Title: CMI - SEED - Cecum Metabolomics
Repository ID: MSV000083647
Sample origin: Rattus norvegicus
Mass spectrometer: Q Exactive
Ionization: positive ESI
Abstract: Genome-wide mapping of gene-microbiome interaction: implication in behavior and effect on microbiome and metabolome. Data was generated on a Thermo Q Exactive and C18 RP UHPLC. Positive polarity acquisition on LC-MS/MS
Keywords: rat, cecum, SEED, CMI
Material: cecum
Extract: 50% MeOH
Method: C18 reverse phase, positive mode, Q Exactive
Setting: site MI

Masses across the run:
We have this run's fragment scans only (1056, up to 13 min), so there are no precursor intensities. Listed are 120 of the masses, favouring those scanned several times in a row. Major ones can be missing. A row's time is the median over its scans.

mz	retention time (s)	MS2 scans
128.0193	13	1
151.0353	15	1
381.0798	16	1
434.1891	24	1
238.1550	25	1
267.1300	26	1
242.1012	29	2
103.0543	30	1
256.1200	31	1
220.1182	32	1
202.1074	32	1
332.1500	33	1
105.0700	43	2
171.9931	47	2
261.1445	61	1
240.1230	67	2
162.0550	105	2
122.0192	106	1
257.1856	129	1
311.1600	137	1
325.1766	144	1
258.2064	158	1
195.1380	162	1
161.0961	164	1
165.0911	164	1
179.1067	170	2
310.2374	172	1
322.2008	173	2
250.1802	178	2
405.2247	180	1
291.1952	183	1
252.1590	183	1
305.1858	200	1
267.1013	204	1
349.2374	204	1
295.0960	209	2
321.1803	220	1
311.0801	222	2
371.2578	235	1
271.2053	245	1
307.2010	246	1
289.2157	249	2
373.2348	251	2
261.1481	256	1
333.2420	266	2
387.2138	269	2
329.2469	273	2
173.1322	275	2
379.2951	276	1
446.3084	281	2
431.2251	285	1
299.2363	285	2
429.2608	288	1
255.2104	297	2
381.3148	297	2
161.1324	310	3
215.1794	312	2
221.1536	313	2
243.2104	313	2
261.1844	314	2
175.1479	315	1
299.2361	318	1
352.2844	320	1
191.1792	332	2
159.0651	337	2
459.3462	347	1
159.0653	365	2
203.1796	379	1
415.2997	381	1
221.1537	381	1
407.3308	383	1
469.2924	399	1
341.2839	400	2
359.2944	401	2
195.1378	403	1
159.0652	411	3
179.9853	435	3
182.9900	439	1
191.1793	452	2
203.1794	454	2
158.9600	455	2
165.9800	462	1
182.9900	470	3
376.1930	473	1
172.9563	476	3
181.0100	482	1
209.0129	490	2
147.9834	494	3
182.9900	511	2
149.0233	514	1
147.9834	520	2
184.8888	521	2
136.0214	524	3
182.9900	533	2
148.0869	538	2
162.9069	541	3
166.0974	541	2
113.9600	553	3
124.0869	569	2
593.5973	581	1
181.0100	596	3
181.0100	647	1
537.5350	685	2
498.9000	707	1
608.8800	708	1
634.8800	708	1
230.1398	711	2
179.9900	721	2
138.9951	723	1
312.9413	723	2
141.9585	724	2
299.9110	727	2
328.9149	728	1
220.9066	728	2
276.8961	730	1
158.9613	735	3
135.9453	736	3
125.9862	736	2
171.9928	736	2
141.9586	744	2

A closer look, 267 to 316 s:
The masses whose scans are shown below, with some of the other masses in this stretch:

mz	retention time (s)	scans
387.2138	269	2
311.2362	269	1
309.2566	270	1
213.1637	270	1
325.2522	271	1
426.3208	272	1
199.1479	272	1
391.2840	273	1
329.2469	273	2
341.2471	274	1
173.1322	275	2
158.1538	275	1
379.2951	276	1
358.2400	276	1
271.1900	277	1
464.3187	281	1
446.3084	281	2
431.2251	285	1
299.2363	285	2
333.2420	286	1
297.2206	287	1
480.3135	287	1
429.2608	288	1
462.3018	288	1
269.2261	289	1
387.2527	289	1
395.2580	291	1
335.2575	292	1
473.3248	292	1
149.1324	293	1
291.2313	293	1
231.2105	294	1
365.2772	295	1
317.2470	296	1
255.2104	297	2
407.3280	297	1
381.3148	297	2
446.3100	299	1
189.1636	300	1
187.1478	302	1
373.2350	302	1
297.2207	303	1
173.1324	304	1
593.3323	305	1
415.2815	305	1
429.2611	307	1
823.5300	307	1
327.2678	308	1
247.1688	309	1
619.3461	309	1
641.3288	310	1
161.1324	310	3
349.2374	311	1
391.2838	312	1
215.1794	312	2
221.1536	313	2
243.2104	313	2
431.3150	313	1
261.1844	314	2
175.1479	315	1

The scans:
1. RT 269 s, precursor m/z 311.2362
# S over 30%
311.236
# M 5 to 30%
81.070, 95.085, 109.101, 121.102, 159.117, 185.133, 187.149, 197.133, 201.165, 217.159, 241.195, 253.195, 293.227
Ion formula C22H31O+; adduct and structure open.
Assigned peaks:
- 81.070 C6H9+
- 95.085 C7H11+
- 109.101 C8H13+
- 121.102 C9H13+
- 159.117 C12H15+
- 185.133 C14H17+
- 187.149 C14H19+
- 197.133 C15H17+
- 217.159 C15H21O+ (C7H10 lost)
- 241.195 C18H25+ (C4H6O lost)
- 253.195 C19H25+ (C3H6O lost)
- 293.227 C22H29+ (H2O lost)
- 311.236 precursor

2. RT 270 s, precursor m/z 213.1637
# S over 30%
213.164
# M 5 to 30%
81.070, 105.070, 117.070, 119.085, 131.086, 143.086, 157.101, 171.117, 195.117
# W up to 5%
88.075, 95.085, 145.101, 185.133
Ion formula C16H21+; adduct and structure open.
Assigned peaks:
- 81.070 C6H9+
- 95.085 C7H11+
- 105.070 C8H9+
- 117.070 C9H9+ (C7H12 lost)
- 119.085 C9H11+ (C7H10 lost)
- 131.086 C10H11+ (C6H10 lost)
- 143.086 C11H11+ (C5H10 lost)
- 145.101 C11H13+ (C5H8 lost)
- 157.101 C12H13+ (C4H8 lost)
- 171.117 C13H15+ (C3H6 lost)
- 185.133 C14H17+ (C2H4 lost)
- 213.164 precursor

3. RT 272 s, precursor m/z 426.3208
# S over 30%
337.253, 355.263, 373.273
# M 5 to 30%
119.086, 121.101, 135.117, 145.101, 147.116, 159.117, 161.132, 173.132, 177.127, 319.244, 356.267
[M+NH4]+ of cholic acid (C24H40O5); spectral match. CC(CCC(=O)O)C1CCC2C3C(O)CC4CC(O)CCC4(C)C3CC(O)C12C. (Lipids and lipid-like molecules / Steroids and steroid derivatives).
Assigned peaks:
- 119.086 C9H11+
- 121.101 C9H13+
- 135.117 C10H15+
- 145.101 C11H13+
- 147.116 C11H15+
- 159.117 C12H15+
- 161.132 C12H17+
- 173.132 C13H17+
- 337.253 C24H33O+
- 355.263 C24H35O2+
- 373.273 C24H37O3+ (2 H2O + NH3 lost)

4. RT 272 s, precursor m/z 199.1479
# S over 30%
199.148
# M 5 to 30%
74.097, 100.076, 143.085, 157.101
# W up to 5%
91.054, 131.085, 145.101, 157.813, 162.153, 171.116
Ion formula C15H19+; adduct and structure open. Possibly formed in the source.
Assigned peaks:
- 91.054 C7H7+
- 131.085 C10H11+ (C5H8 lost)
- 143.085 C11H11+ (C4H8 lost)
- 145.101 C11H13+ (C4H6 lost)
- 157.101 C12H13+ (C3H6 lost)
- 171.116 C13H15+ (C2H4 lost)
- 199.148 precursor

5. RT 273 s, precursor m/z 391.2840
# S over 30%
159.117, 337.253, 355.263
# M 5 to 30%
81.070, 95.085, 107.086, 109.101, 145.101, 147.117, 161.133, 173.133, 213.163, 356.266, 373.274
Comes out with scan 3, and the two masses fit one molecule, C24H40O5, as [M+NH4]+ there and [M+H-H2O]+ here. That would make the ion C24H39O4+.
Assigned peaks:
- 81.070 C6H9+
- 95.085 C7H11+
- 107.086 C8H11+
- 109.101 C8H13+
- 145.101 C11H13+
- 147.117 C11H15+
- 159.117 C12H15+
- 161.133 C12H17+
- 173.133 C13H17+
- 213.163 C16H21+
- 337.253 C24H33O+ (3 H2O lost)
- 355.263 C24H35O2+ (2 H2O lost)
- 373.274 C24H37O3+ (H2O lost)

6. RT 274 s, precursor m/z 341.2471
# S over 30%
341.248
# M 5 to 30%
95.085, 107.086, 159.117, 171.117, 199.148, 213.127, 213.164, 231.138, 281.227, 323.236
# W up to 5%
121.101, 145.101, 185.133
C23H33O2+; most likely C23H36O4 as [M+H-2H2O]+. No structure assigned.
Ranked candidates for C23H36O4 [M+H-2H2O]+:
- CC(CC(=O)O)C1CCC2C3C=CC4CC(O)CCC4(C)C3CC(O)C12C, p=8%
- CC(CC(=O)O)C1C=CC2C3C(O)CC4CC(O)CCC4(C)C3CCC12C (in silico), p=3%
- something else, p=89%
Assigned peaks:
- 95.085 C7H11+
- 107.086 C8H11+
- 121.101 C9H13+
- 145.101 C11H13+
- 159.117 C12H15+
- 171.117 C13H15+
- 185.133 C14H17+
- 199.148 C15H19+
- 213.127 C15H17O+
- 213.164 C16H21+
- 231.138 C15H19O2+
- 281.227 C21H29+ (C2H4O2 lost)
- 323.236 C23H31O+ (H2O lost)
- 341.248 precursor

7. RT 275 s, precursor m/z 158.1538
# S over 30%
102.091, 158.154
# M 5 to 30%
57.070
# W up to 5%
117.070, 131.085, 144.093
C9H20NO+; most likely C9H19NO as [M+H]+. No structure assigned.
Assigned peaks:
- 57.070 C4H9+
- 102.091 C5H12NO+ (C4H8 lost)
- 158.154 precursor

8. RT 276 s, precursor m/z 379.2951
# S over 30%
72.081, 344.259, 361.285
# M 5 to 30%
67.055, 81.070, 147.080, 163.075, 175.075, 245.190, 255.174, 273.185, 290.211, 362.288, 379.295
C22H39N2O3+; most likely C22H38N2O3 as [M+H]+. No structure assigned.
Assigned peaks:
- 67.055 C5H7+
- 72.081 C4H10N+
- 81.070 C6H9+
- 147.080 C10H11O+
- 163.075 C10H11O2+
- 175.075 C11H11O2+
- 245.190 C17H25O+
- 290.211 C18H28NO2+ (C4H11NO lost)
- 344.259 C22H34NO2+ (H2O + NH3 lost)
- 361.285 C22H37N2O2+ (H2O lost)
- 379.295 precursor

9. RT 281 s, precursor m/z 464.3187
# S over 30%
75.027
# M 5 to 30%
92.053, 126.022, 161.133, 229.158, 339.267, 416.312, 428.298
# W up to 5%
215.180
Best ion formula, uncertain: C27H46NO3S+.
Assigned peaks:
- 75.027 C3H7S+
- 92.053 C3H10NS+
- 126.022 C2H8NO3S+
- 161.133 C12H17+
- 215.180 C16H23+
- 229.158 C16H21O+
- 339.267 C24H35O+
- 428.298 C27H42NOS+ (2 H2O lost)

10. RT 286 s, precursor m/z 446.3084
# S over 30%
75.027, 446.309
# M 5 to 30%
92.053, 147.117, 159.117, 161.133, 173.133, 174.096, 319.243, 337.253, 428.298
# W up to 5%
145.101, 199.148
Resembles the [M+H-2H2O]+ spectrum of Met-bMCA (CSCCC(NC(=O)CCC(C)C1CCC2C3C(O)C(O)C4CC(O)CCC4(C)C3CCC12C)C(=O)O, m/z 504.3142); the precursor differs by -C2H2O2. That gives C27H44NO2S+. The link is tentative.
Assigned peaks:
- 75.027 C3H7S+
- 92.053 C3H10NS+
- 145.101 C11H13+
- 147.117 C11H15+
- 159.117 C12H15+
- 161.133 C12H17+
- 173.133 C13H17+
- 174.096 C8H16NOS+
- 199.148 C15H19+
- 319.243 C24H31+
- 337.253 C24H33O+
- 428.298 C27H42NOS+ (H2O lost)
- 446.309 precursor

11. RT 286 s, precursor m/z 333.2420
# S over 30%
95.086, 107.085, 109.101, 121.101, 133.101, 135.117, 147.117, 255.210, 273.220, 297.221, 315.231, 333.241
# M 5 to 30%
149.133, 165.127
C21H33O3+; most likely C21H32O3 as [M+H]+. No structure assigned.
Ranked candidates for C21H32O3 [M+H]+:
- Alfaxalone, CC(=O)C1CCC2C3CCC4CC(O)CCC4(C)C3C(=O)CC12C, p=24%
- CC(=O)C1CCC2C3CCC4CCC(O)CC4(C)C3C(=O)CC12C, p=6%
- CC(=O)C1CCC2C3CCC4CCCC(O)C4(C)C3C(=O)CC12C, p=5%
- CC(=O)C1CCC2C3CCC4CC(O)C(=O)CC4(C)C3CCC12C, p=5%
- CC(=O)C1CCC2(C)C(CCC3C4CCC(=O)OC4(C)CCC32)C1 (in silico), p=3%
- something else, p=57%
Assigned peaks:
- 95.086 C7H11+
- 107.085 C8H11+
- 109.101 C8H13+
- 121.101 C9H13+
- 133.101 C10H13+
- 135.117 C10H15+
- 147.117 C11H15+
- 149.133 C11H17+
- 165.127 C11H17O+
- 255.210 C19H27+ (C2H6O3 lost)
- 273.220 C19H29O+ (C2H4O2 lost)
- 297.221 C21H29O+ (2 H2O lost)
- 315.231 C21H31O2+ (H2O lost)
- 333.241 precursor

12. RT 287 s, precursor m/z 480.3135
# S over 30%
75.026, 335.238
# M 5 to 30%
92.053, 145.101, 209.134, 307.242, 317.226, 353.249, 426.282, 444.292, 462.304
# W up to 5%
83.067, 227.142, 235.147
Ion formula C27H46NO4S+; adduct and structure open. Likely class: Steroids and steroid derivatives.
Assigned peaks:
- 75.026 C3H7S+
- 92.053 C3H10NS+
- 145.101 C11H13+
- 227.142 C16H19O+
- 235.147 C18H19+
- 317.226 C24H29+
- 335.238 C24H31O+
- 353.249 C24H33O2+
- 426.282 C27H40NOS+ (3 H2O lost)
- 444.292 C27H42NO2S+ (2 H2O lost)
- 462.304 C27H44NO3S+ (H2O lost)

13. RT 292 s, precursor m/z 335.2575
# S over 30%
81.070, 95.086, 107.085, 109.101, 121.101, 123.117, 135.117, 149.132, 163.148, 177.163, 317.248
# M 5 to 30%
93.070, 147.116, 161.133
Ion formula C21H35O3+; adduct and structure open.
Assigned peaks:
- 81.070 C6H9+
- 93.070 C7H9+
- 95.086 C7H11+
- 107.085 C8H11+
- 109.101 C8H13+
- 121.101 C9H13+
- 123.117 C9H15+
- 135.117 C10H15+
- 147.116 C11H15+
- 149.132 C11H17+
- 161.133 C12H17+
- 163.148 C12H19+
- 177.163 C13H21+
- 317.248 C21H33O2+ (H2O lost)

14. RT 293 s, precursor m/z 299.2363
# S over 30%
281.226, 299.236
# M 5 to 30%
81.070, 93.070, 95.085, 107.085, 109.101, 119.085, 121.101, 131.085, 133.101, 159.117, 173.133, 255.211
Ion formula C21H31O+; adduct and structure open. Likely class: Steroids and steroid derivatives.
Assigned peaks:
- 81.070 C6H9+
- 93.070 C7H9+
- 95.085 C7H11+
- 107.085 C8H11+
- 109.101 C8H13+
- 119.085 C9H11+
- 121.101 C9H13+
- 131.085 C10H11+
- 133.101 C10H13+
- 159.117 C12H15+
- 173.133 C13H17+
- 255.211 C19H27+ (C2H4O lost)
- 281.226 C21H29+ (H2O lost)
- 299.236 precursor

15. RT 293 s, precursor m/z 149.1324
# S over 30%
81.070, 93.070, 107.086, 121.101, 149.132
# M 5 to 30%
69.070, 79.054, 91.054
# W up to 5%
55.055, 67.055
Ion formula C11H17+; adduct and structure open.
Assigned peaks:
- 55.055 C4H7+ (C7H10 lost)
- 67.055 C5H7+ (C6H10 lost)
- 69.070 C5H9+ (C6H8 lost)
- 79.054 C6H7+ (C5H10 lost)
- 81.070 C6H9+ (C5H8 lost)
- 91.054 C7H7+ (C4H10 lost)
- 93.070 C7H9+ (C4H8 lost)
- 107.086 C8H11+ (C3H6 lost)
- 121.101 C9H13+ (C2H4 lost)
- 149.132 precursor

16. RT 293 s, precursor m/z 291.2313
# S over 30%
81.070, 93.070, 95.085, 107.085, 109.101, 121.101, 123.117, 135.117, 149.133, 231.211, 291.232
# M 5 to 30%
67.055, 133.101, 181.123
Ion formula C19H31O2+; adduct and structure open.
Ranked candidates:
- CC12CCC3C(CCC4CCCCC43C)C1CC(=O)OC2 as [M+H]+, p=24%
- CC1(O)CCC2C(CCC3CCCCC32C)C1CCC(=O)O as [M+H-H2O]+, p=3%
- something else, p=73%
Assigned peaks:
- 67.055 C5H7+
- 81.070 C6H9+
- 93.070 C7H9+
- 95.085 C7H11+
- 107.085 C8H11+
- 109.101 C8H13+
- 121.101 C9H13+
- 123.117 C9H15+
- 133.101 C10H13+
- 135.117 C10H15+
- 149.133 C11H17+
- 181.123 C11H17O2+
- 231.211 C17H27+ (C2H4O2 lost)
- 291.232 precursor

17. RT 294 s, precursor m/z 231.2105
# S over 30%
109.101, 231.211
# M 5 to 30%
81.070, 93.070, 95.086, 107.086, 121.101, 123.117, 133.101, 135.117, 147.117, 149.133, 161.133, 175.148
Ion formula C17H27+; adduct and structure open.
Assigned peaks:
- 81.070 C6H9+
- 93.070 C7H9+
- 95.086 C7H11+
- 107.086 C8H11+
- 109.101 C8H13+
- 121.101 C9H13+
- 123.117 C9H15+
- 133.101 C10H13+ (C7H14 lost)
- 135.117 C10H15+ (C7H12 lost)
- 147.117 C11H15+ (C6H12 lost)
- 149.133 C11H17+ (C6H10 lost)
- 161.133 C12H17+ (C5H10 lost)
- 175.148 C13H19+ (C4H8 lost)
- 231.211 precursor

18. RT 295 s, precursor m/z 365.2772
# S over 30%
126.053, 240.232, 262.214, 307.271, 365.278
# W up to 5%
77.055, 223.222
Lauramidopropyl betaine, CCCCCCCCCCCC(=O)NCCC[N+](C)(C)CC(=O)[O-] or a close isomer (C19H38N2O3, [M+Na]+). Likely class: Carboxylic acids and derivatives.
Assigned peaks:
- 126.053 C4H9NNaO2+
- 240.232 C15H30NO+
- 262.214 C15H29NNaO+
- 307.271 C17H36N2NaO+ (C2H2O2 lost)
- 365.278 precursor

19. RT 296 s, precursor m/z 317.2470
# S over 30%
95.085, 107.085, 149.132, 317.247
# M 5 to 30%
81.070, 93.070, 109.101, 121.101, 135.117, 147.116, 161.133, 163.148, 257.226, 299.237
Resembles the [M+H-H2O]+ spectrum of Lithocholic acid (CC(CCC(=O)O)C1CCC2C3CCC4CC(O)CCC4(C)C3CCC12C, m/z 359.2945); the precursor differs by -C3H6. Ion formula C21H33O2+. The scaffold is a hypothesis.
Assigned peaks:
- 81.070 C6H9+
- 93.070 C7H9+
- 95.085 C7H11+
- 107.085 C8H11+
- 109.101 C8H13+
- 121.101 C9H13+
- 135.117 C10H15+
- 147.116 C11H15+
- 149.132 C11H17+
- 161.133 C12H17+
- 163.148 C12H19+
- 317.247 precursor

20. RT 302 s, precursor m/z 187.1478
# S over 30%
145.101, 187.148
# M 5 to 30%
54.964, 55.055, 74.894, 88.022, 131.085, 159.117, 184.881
Ion formula C14H19+; adduct and structure open.
Assigned peaks:
- 55.055 C4H7+
- 131.085 C10H11+ (C4H8 lost)
- 145.101 C11H13+ (C3H6 lost)
- 159.117 C12H15+ (C2H4 lost)
- 187.148 precursor

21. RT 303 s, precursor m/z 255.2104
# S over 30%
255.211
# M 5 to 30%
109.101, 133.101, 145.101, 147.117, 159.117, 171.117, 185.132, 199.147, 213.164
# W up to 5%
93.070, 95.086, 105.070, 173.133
Ion formula C19H27+; adduct and structure open.
Assigned peaks:
- 93.070 C7H9+
- 95.086 C7H11+
- 105.070 C8H9+
- 109.101 C8H13+
- 133.101 C10H13+
- 145.101 C11H13+
- 147.117 C11H15+
- 159.117 C12H15+ (C7H12 lost)
- 171.117 C13H15+ (C6H12 lost)
- 173.133 C13H17+ (C6H10 lost)
- 185.132 C14H17+ (C5H10 lost)
- 199.147 C15H19+ (C4H8 lost)
- 213.164 C16H21+ (C3H6 lost)
- 255.211 precursor

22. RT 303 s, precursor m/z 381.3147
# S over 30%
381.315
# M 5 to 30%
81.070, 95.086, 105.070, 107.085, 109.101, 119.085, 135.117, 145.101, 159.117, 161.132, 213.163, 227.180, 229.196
Ion formula C27H41O+; adduct and structure open. Likely class: Steroids and steroid derivatives.
Assigned peaks:
- 81.070 C6H9+
- 95.086 C7H11+
- 105.070 C8H9+
- 107.085 C8H11+
- 109.101 C8H13+
- 119.085 C9H11+
- 135.117 C10H15+
- 145.101 C11H13+
- 159.117 C12H15+
- 161.132 C12H17+
- 213.163 C16H21+
- 227.180 C17H23+
- 229.196 C17H25+
- 381.315 precursor

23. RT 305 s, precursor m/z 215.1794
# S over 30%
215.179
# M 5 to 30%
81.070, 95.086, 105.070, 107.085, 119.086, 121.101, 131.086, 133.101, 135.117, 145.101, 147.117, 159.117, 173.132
Ion formula C16H23+; adduct and structure open.
Assigned peaks:
- 81.070 C6H9+
- 95.086 C7H11+
- 105.070 C8H9+
- 107.085 C8H11+
- 119.086 C9H11+ (C7H12 lost)
- 121.101 C9H13+ (C7H10 lost)
- 131.086 C10H11+ (C6H12 lost)
- 133.101 C10H13+ (C6H10 lost)
- 135.117 C10H15+ (C6H8 lost)
- 145.101 C11H13+ (C5H10 lost)
- 147.117 C11H15+ (C5H8 lost)
- 159.117 C12H15+ (C4H8 lost)
- 173.132 C13H17+ (C3H6 lost)
- 215.179 precursor

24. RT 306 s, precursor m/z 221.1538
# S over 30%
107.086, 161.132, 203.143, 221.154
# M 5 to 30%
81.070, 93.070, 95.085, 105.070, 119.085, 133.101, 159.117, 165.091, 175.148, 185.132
Ion formula C14H21O2+; adduct and structure open.
Assigned peaks:
- 81.070 C6H9+
- 93.070 C7H9+
- 95.085 C7H11+
- 105.070 C8H9+
- 107.086 C8H11+
- 119.085 C9H11+
- 133.101 C10H13+ (C4H8O2 lost)
- 159.117 C12H15+ (C2H6O2 lost)
- 161.132 C12H17+ (C2H4O2 lost)
- 165.091 C10H13O2+ (C4H8 lost)
- 175.148 C13H19+ (CH2O2 lost)
- 185.132 C14H17+ (2 H2O lost)
- 203.143 C14H19O+ (H2O lost)
- 221.154 precursor

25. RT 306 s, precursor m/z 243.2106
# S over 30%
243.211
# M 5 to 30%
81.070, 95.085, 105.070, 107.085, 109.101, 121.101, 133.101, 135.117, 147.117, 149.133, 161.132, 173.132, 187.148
Ion formula C18H27+; adduct and structure open.
Assigned peaks:
- 81.070 C6H9+
- 95.085 C7H11+
- 105.070 C8H9+
- 107.085 C8H11+
- 109.101 C8H13+
- 121.101 C9H13+
- 133.101 C10H13+
- 135.117 C10H15+
- 147.117 C11H15+ (C7H12 lost)
- 149.133 C11H17+ (C7H10 lost)
- 161.132 C12H17+ (C6H10 lost)
- 173.132 C13H17+ (C5H10 lost)
- 187.148 C14H19+ (C4H8 lost)
- 243.211 precursor

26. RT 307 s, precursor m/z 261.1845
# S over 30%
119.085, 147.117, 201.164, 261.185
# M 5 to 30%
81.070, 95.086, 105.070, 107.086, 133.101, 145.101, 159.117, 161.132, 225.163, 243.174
Ion formula C17H25O2+; adduct and structure open.
Assigned peaks:
- 81.070 C6H9+
- 95.086 C7H11+
- 105.070 C8H9+
- 107.086 C8H11+
- 119.085 C9H11+
- 133.101 C10H13+
- 145.101 C11H13+
- 147.117 C11H15+
- 159.117 C12H15+
- 161.132 C12H17+
- 201.164 C15H21+ (C2H4O2 lost)
- 225.163 C17H21+ (2 H2O lost)
- 243.174 C17H23O+ (H2O lost)
- 261.185 precursor

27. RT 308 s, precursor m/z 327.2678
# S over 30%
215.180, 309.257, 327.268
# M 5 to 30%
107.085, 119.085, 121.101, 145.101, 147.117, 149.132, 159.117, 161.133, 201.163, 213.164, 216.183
Ion formula C23H35O+; adduct and structure open. Likely class: Steroids and steroid derivatives.
Ranked candidates for C23H34O [M+H]+:
- C=C1C=CCC23CCC4C(CCC5CC(O)CCC54C)C2CCC13, p=7%
- C#CC(C)C1CCC2C3CC=C4CC(O)CCC4(C)C3CCC12C, p=6%
- CC1CC(O)CC2CCC3=C4CCC5CCCCC5C4=CCC3C12, p=3%
- something else, p=84%
Assigned peaks:
- 107.085 C8H11+
- 119.085 C9H11+
- 121.101 C9H13+
- 145.101 C11H13+
- 147.117 C11H15+
- 149.132 C11H17+
- 159.117 C12H15+
- 161.133 C12H17+
- 201.163 C15H21+
- 213.164 C16H21+
- 215.180 C16H23+
- 309.257 C23H33+ (H2O lost)
- 327.268 precursor

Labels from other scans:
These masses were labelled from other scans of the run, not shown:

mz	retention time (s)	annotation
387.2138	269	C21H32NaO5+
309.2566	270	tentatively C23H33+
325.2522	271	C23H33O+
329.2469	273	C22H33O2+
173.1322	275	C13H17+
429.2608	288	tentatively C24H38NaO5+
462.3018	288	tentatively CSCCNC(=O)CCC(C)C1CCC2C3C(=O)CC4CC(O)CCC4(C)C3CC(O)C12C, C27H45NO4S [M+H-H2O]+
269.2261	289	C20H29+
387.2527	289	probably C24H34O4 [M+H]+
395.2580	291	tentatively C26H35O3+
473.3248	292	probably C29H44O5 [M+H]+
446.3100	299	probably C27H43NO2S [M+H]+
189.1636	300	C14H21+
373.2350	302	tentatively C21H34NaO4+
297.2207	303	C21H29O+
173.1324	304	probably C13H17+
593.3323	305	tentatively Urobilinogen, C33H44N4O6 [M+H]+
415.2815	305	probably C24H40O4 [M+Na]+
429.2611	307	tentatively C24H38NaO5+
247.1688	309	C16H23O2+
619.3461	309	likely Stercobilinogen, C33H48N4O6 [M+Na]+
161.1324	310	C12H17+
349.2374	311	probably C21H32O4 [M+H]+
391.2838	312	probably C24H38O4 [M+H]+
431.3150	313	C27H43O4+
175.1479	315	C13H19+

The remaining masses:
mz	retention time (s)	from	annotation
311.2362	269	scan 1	C22H31O+
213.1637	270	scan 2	C16H21+
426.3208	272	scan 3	putatively cholic acid, C24H40O5 [M+NH4]+
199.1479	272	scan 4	C15H19+
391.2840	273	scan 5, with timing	probably [M+H-H2O]+ of the molecule that gives 426.3208 (putatively cholic acid)
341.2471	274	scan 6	probably C23H36O4 [M+H-2H2O]+
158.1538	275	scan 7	probably C9H19NO [M+H]+
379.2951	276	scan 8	probably C22H38N2O3 [M+H]+
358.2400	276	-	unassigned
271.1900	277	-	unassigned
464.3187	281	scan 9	tentatively C27H46NO3S+
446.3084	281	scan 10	C27H44NO2S+
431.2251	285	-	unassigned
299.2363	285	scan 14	C21H31O+
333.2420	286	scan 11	probably C21H32O3 [M+H]+
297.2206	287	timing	probably [M+H-2H2O]+ of the molecule that gives 333.2420 (C21H32O3)
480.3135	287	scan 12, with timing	probably [M+H]+ of the molecule that gives 462.3018 (C27H45NO4S)
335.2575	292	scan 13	C21H35O3+
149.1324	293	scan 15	C11H17+
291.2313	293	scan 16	C19H31O2+
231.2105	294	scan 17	C17H27+
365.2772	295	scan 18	Lauramidopropyl betaine or an isomer, C19H38N2O3 [M+Na]+, usually a lab contaminant
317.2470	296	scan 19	C21H33O2+
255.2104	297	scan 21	C19H27+
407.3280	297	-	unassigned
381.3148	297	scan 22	C27H41O+
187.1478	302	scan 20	C14H19+
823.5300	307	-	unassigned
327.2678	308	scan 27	C23H35O+
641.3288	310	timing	probably [M+2Na-H]+ of the molecule that gives 619.3461 (likely Stercobilinogen)
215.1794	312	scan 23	C16H23+
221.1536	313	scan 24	C14H21O2+
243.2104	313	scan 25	C18H27+
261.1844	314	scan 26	C17H25O2+

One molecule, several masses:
- At 272 s, 2 masses probably come from one molecule, putatively cholic acid (C24H40O5): 426.3208 [M+NH4]+ and 391.2840 [M+H-H2O]+.
- At 286 s, 2 masses probably come from one molecule, C21H32O3: 333.2420 [M+H]+ and 297.2206 [M+H-2H2O]+.
- At 288 s, 2 masses probably come from one molecule, tentatively CSCCNC(=O)CCC(C)C1CCC2C3C(=O)CC4CC(O)CCC4(C)C3CC(O)C12C (C27H45NO4S): 462.3018 [M+H-H2O]+ and 480.3135 [M+H]+.
- At 309 s, 2 masses probably come from one molecule, likely Stercobilinogen (C33H48N4O6): 619.3461 [M+Na]+ and 641.3288 [M+2Na-H]+.